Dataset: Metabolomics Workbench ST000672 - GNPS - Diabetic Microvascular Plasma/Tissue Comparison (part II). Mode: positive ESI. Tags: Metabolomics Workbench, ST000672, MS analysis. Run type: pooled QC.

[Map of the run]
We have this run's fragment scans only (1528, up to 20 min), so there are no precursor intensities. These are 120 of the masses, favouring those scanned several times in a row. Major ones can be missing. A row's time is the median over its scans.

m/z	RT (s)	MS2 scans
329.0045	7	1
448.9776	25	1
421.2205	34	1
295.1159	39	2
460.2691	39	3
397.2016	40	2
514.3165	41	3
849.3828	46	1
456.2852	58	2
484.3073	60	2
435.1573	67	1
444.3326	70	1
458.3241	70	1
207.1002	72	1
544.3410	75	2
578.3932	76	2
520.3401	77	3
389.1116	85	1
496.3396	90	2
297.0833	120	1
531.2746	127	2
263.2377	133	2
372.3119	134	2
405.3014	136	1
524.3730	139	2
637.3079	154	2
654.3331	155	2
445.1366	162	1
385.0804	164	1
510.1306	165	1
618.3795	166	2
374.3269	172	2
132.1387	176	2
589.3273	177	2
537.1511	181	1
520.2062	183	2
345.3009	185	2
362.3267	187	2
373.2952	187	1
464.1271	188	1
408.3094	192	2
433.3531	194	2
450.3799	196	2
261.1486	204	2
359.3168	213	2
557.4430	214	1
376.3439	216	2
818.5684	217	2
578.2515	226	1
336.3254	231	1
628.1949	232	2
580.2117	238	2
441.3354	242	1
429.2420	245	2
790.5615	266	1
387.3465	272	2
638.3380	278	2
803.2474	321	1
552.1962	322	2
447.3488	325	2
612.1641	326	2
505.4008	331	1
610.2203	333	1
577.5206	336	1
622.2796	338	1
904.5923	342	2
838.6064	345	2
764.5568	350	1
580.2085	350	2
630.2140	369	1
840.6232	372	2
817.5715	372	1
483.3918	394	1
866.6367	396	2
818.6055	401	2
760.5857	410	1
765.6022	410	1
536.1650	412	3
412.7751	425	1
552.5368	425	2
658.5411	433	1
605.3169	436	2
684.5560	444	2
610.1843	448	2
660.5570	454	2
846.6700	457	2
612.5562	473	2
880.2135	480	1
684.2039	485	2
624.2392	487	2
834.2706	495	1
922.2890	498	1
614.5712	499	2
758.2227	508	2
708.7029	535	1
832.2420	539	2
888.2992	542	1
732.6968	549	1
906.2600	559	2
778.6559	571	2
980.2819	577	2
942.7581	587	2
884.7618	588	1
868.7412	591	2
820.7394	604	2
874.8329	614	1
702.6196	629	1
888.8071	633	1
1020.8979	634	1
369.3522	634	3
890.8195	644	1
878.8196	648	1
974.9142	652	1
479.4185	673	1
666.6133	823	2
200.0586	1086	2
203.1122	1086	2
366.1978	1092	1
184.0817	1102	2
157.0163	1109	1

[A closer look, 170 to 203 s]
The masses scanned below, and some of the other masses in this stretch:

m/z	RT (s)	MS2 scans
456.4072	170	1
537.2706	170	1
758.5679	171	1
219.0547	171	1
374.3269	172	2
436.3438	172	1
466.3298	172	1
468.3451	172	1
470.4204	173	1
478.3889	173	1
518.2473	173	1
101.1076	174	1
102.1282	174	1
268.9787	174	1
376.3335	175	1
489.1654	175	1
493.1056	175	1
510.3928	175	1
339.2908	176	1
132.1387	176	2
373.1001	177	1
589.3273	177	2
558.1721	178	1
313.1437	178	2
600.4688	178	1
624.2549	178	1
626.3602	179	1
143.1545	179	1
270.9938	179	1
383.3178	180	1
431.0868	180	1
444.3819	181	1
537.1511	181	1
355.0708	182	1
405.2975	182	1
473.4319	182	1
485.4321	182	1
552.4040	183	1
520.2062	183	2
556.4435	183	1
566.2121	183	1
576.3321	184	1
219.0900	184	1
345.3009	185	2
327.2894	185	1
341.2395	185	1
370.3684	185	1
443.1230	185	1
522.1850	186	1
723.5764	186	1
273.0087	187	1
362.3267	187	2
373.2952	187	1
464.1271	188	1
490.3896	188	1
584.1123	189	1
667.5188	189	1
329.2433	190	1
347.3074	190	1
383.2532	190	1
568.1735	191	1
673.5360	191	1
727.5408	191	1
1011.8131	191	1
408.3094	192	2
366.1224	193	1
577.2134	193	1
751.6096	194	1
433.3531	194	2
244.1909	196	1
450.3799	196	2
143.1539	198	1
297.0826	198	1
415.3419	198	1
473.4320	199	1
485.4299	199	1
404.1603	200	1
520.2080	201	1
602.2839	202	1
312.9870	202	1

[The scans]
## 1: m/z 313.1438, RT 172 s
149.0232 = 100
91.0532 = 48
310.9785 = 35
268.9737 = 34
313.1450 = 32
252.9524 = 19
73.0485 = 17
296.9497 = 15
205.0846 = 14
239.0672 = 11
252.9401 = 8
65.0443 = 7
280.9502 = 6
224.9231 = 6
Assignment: Ion formula C19H21O4+; adduct and structure open. This scan alone may not settle the call.

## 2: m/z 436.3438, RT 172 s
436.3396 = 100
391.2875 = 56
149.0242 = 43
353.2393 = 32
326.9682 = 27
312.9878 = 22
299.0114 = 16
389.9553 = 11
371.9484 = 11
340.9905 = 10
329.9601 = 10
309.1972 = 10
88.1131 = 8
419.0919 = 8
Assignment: Neutral losses: C2H7N to 391.2875. By mass alone: 88.1131 C5H14N+. Formula: undetermined. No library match.

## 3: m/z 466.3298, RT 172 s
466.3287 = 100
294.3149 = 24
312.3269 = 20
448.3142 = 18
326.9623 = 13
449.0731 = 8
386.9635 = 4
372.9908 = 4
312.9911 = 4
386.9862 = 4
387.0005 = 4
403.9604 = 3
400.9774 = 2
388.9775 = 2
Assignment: Ion formula C23H49NO6P+; adduct and structure open.

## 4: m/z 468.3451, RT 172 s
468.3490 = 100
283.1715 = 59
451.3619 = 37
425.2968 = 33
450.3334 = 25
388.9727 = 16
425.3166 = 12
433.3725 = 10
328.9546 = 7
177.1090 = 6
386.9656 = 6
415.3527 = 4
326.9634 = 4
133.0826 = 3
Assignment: Ion formula probably C23H51NO6P+. This scan alone may not settle the call.

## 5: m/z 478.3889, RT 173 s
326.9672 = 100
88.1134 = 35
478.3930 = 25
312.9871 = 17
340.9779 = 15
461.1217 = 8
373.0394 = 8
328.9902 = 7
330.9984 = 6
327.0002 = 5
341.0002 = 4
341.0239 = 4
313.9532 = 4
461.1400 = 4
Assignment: Ion formula C29H52NO4+; adduct and structure open. This scan alone may not settle the call. Much of the strong signal is not assigned to this ion.

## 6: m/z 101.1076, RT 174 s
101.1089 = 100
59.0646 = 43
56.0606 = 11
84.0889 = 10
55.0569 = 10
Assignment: Ion formula probably C5H13N2+. Possibly formed in the source.

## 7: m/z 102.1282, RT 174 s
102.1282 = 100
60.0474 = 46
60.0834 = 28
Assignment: Ion formula probably C6H16N+.

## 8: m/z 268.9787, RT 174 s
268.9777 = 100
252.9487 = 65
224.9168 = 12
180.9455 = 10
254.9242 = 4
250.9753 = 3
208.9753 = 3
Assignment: Likely inorganic or metal-containing ion. Confidence 0.80.

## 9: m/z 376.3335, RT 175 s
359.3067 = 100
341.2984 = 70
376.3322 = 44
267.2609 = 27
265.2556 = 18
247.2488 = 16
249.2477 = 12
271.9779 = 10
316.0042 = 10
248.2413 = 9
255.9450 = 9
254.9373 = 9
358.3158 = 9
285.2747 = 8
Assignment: Ion formula probably C21H44NO4+. What was isolated is the M+2 isotope of that ion.

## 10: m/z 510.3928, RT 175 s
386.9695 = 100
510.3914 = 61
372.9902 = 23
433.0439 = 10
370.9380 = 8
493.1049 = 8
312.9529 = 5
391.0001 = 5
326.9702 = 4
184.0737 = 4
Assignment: Ion formula C26H57NO6P+; adduct and structure open. Much of the strong signal is not assigned to this ion.

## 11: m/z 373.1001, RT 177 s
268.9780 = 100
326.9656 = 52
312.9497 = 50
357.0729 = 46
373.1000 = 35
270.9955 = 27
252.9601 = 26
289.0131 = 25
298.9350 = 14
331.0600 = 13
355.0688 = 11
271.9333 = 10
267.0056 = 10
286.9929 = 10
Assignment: Likely metal adduct ion. Confidence 0.50.

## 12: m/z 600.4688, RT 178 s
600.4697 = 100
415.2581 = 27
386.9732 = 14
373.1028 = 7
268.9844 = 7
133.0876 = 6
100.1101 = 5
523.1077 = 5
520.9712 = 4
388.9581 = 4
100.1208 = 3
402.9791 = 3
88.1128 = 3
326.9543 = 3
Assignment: Tentatively Polidocanol, CCCCCCCCCCCCOCCOCCOCCOCCOCCOCCOCCOCCOCCO or a related isomer (C30H62O10, [M+NH4]+).

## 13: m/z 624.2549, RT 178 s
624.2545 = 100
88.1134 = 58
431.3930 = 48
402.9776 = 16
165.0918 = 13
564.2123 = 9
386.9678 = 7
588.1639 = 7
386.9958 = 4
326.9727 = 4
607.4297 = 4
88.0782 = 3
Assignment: Ion formula probably C26H42NO16+. This scan alone may not settle the call.

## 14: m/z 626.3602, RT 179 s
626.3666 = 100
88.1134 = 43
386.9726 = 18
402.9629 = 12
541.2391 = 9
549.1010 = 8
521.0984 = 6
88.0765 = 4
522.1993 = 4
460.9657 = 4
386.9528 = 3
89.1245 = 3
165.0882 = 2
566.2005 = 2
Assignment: By mass alone: 88.1134 C5H14N+, 88.0765 C4H10NO+. Formula: undetermined. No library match.

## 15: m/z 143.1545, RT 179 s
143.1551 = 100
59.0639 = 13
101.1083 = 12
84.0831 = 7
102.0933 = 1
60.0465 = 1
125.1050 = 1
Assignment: Ion C8H19N2+, likely [M+H]+ of C8H18N2; structure open.

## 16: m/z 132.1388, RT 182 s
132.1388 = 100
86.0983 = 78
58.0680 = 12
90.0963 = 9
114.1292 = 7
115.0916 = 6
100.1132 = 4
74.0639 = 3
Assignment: Ion formula C7H18NO+; adduct and structure open. This scan alone may not settle the call.

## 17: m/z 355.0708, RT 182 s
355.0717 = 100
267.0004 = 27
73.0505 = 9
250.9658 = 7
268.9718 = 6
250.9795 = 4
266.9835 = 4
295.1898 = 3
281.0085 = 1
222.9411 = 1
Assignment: Likely siloxane background ion. Confidence 0.95.

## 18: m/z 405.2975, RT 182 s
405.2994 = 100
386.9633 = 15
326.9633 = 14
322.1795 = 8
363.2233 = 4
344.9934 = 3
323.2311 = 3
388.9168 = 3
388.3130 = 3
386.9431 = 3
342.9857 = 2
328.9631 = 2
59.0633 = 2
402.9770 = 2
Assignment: Ion formula probably C23H42NaO4+. Another ion of the same compound would help confirm this.

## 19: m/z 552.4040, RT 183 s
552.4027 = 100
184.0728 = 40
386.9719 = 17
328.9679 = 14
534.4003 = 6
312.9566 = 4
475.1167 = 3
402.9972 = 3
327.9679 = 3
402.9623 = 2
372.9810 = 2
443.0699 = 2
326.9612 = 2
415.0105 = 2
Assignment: [M+H]+ of LPC 20:0, C28H58NO7P (rule-based lipid annotation).

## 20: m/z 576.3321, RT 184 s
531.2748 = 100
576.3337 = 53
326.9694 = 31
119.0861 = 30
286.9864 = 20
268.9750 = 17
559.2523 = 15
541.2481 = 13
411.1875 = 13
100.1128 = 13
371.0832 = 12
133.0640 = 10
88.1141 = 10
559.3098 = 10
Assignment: Neutral losses: C2H7N to 531.2748. By mass alone: 119.0861 C9H11+, 100.1128 C6H14N+. Formula: undetermined. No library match.

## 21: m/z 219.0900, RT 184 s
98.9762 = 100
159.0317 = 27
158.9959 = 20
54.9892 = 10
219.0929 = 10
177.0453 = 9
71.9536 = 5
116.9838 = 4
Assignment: Likely metal adduct ion. Confidence 0.71.

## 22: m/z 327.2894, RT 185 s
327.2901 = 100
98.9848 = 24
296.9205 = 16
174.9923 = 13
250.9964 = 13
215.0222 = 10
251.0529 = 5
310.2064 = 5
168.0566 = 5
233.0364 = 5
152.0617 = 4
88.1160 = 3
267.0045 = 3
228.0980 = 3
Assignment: Ion formula probably C20H39O3+. This scan alone may not settle the call.

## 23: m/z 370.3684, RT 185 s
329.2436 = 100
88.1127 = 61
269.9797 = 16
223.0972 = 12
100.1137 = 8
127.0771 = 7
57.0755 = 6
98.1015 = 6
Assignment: Ion formula probably C23H48NO2+. This scan alone may not settle the call.

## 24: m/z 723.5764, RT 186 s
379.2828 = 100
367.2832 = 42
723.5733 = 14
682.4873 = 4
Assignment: Ranked ion formulas (unconfirmed): C41H80NaO8+ 0.21. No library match.

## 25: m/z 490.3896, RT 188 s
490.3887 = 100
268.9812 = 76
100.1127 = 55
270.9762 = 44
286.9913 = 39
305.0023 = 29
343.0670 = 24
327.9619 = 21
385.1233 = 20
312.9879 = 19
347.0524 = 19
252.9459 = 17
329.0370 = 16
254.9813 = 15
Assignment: Ion formula C30H52NO4+; adduct and structure open. This scan alone may not settle the call. Much of the strong signal is not assigned to this ion.

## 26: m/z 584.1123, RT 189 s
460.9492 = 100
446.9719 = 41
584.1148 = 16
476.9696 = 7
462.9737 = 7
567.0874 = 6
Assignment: Likely inorganic or metal-containing ion. Confidence 0.80.

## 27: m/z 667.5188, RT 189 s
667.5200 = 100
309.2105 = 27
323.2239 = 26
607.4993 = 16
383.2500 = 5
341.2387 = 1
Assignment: Neutral losses: C2H4O2 to 607.4993. Ranked ion formulas (unconfirmed): C38H72N2O5P+ 0.25. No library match.

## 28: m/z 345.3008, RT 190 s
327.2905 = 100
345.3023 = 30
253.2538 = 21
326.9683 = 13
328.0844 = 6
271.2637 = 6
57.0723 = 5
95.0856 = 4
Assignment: Ion formula C20H41O4+; adduct and structure open. Confidence 1.00. Likely class: Glycerolipids.
Peaks:
m/z 95.0856 C7H11+
m/z 253.2538 C17H33O+ (loss of C3H8O3)
m/z 271.2637 C17H35O2+ (loss of C3H6O2)
m/z 327.2905 C20H39O3+ (loss of H2O)
m/z 345.3023 C20H41O4+ precursor

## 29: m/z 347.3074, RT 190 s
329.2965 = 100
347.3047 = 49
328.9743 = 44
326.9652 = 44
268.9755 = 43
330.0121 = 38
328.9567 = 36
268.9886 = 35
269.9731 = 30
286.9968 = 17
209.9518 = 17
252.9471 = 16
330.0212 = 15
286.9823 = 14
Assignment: Ion formula probably C20H41O4+. What was isolated is the M+2 isotope of that ion.

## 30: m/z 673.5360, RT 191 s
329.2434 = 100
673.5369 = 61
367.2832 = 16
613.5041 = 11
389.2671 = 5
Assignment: Ranked ion formulas (unconfirmed): C37H73N2O8+ 0.08. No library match.

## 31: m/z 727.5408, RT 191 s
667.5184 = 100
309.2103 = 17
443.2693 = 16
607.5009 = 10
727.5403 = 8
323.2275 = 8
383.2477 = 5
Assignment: Neutral losses: C2H4O2 to 667.5184. Ranked ion formulas (unconfirmed): C40H76N2O7P+ 0.25. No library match.

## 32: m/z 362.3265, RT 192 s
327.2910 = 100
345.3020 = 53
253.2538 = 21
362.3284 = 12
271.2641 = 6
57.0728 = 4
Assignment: Probably MG 17:0, C20H40O4, as [M+NH4]+. Confidence 0.83.
Peaks:
m/z 253.2538 C17H33O+
m/z 271.2641 C17H35O2+ (loss of C3H9NO2)
m/z 327.2910 C20H39O3+ (loss of H2O + NH3)
m/z 345.3020 C20H41O4+ (loss of NH3)
m/z 362.3284 C20H44NO4+ precursor

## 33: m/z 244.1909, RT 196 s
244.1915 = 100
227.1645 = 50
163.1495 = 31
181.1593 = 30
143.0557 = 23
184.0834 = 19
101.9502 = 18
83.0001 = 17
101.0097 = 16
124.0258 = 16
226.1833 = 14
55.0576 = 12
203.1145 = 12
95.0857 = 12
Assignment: Ion formula probably C13H26NO3+. This scan alone may not settle the call.

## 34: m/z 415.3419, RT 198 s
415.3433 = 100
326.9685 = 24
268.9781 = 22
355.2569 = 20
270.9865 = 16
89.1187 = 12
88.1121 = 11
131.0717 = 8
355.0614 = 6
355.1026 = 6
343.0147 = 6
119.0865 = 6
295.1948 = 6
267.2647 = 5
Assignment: Ion formula probably C24H47O5+. Another ion of the same compound would help confirm this.

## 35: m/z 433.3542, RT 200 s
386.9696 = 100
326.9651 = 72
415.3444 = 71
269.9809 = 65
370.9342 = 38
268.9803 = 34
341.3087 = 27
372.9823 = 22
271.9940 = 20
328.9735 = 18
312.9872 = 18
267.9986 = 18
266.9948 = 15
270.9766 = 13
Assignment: Ion formula probably C24H49O6+. This scan alone may not settle the call. Much of the strong signal is not assigned to this ion.

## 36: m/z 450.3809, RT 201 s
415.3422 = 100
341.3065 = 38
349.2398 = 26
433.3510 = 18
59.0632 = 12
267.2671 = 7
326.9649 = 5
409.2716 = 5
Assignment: Ranked ion formulas (unconfirmed): C24H52NO6+ 0.22. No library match.

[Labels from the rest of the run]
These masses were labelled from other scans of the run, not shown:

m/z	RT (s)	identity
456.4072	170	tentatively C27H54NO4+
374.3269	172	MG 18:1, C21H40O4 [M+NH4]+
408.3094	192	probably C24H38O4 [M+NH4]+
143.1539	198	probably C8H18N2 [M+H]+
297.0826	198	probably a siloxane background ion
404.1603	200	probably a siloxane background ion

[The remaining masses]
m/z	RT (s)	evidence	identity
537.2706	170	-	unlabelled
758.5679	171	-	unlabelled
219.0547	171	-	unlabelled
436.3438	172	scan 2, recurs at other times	unlabelled (perhaps background, or a peak's tail)
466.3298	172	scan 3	probably C23H49NO6P+
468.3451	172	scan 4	tentatively C23H51NO6P+
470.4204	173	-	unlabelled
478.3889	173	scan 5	probably C29H52NO4+ (the spectrum may be mixed)
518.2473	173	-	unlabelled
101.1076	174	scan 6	tentatively C5H13N2+
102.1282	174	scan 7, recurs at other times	tentatively C6H16N+ (perhaps background, or a peak's tail)
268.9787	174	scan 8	probably an inorganic or metal-containing ion
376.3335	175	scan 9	perhaps an isotope peak of C21H44NO4+
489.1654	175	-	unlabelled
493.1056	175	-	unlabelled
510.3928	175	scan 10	probably C26H57NO6P+ (the spectrum may be mixed)
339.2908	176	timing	probably [M+H-H2O]+ of the molecule that gives 374.3269 (MG 18:1)
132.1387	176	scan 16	probably C7H18NO+
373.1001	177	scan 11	probably a metal adduct ion
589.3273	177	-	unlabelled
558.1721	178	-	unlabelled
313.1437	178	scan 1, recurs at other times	probably C19H21O4+ (perhaps background, or a peak's tail)
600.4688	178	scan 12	tentatively Polidocanol or an isomer, C30H62O10 [M+NH4]+, usually a lab contaminant
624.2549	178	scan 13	tentatively C26H42NO16+
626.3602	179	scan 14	unlabelled
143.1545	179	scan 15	probably C8H18N2 [M+H]+
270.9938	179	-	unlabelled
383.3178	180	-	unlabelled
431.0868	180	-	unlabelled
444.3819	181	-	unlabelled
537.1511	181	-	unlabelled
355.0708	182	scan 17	probably a siloxane background ion
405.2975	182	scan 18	tentatively C23H42NaO4+
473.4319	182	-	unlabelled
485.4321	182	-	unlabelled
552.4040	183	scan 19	LPC 20:0, C28H58NO7P [M+H]+
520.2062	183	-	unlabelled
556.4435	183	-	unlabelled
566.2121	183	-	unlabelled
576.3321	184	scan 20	unlabelled
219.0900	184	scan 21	probably a metal adduct ion
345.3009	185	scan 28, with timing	probably [M+H]+ of the molecule that gives 362.3267 (likely MG 17:0)
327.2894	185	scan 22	tentatively C20H39O3+, in a PEG-type series, so probably a contaminant
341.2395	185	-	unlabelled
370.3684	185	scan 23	tentatively C23H48NO2+
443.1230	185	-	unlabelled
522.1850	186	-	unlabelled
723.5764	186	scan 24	unlabelled
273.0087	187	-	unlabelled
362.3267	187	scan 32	likely MG 17:0, C20H40O4 [M+NH4]+
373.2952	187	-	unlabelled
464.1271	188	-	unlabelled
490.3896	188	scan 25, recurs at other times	probably C30H52NO4+ (the spectrum may be mixed) (perhaps background, or a peak's tail)
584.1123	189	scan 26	probably an inorganic or metal-containing ion
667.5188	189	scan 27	unlabelled
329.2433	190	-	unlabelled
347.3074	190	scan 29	perhaps an isotope peak of C20H41O4+
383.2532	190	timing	probably [M+K]+ of the molecule that gives 362.3267 (likely MG 17:0)
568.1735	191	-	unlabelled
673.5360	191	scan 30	unlabelled
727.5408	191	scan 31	unlabelled
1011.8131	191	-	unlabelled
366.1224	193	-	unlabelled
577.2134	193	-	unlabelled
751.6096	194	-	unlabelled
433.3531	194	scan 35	tentatively C24H49O6+ (the spectrum may be mixed)
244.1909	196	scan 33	tentatively C13H26NO3+
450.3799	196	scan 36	unlabelled
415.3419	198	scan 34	tentatively C24H47O5+, in a PEG-type series, so probably a contaminant
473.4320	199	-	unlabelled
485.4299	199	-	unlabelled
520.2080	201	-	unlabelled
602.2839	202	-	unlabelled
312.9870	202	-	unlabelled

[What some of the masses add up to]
- At 172 s, 2 masses probably come from one molecule, MG 18:1 (C21H40O4): 374.3269 [M+NH4]+ and 339.2908 [M+H-H2O]+.
- At 187 s, 3 masses probably come from one molecule, likely MG 17:0 (C20H40O4): 362.3267 [M+NH4]+, 345.3009 [M+H]+ and 383.2532 [M+K]+.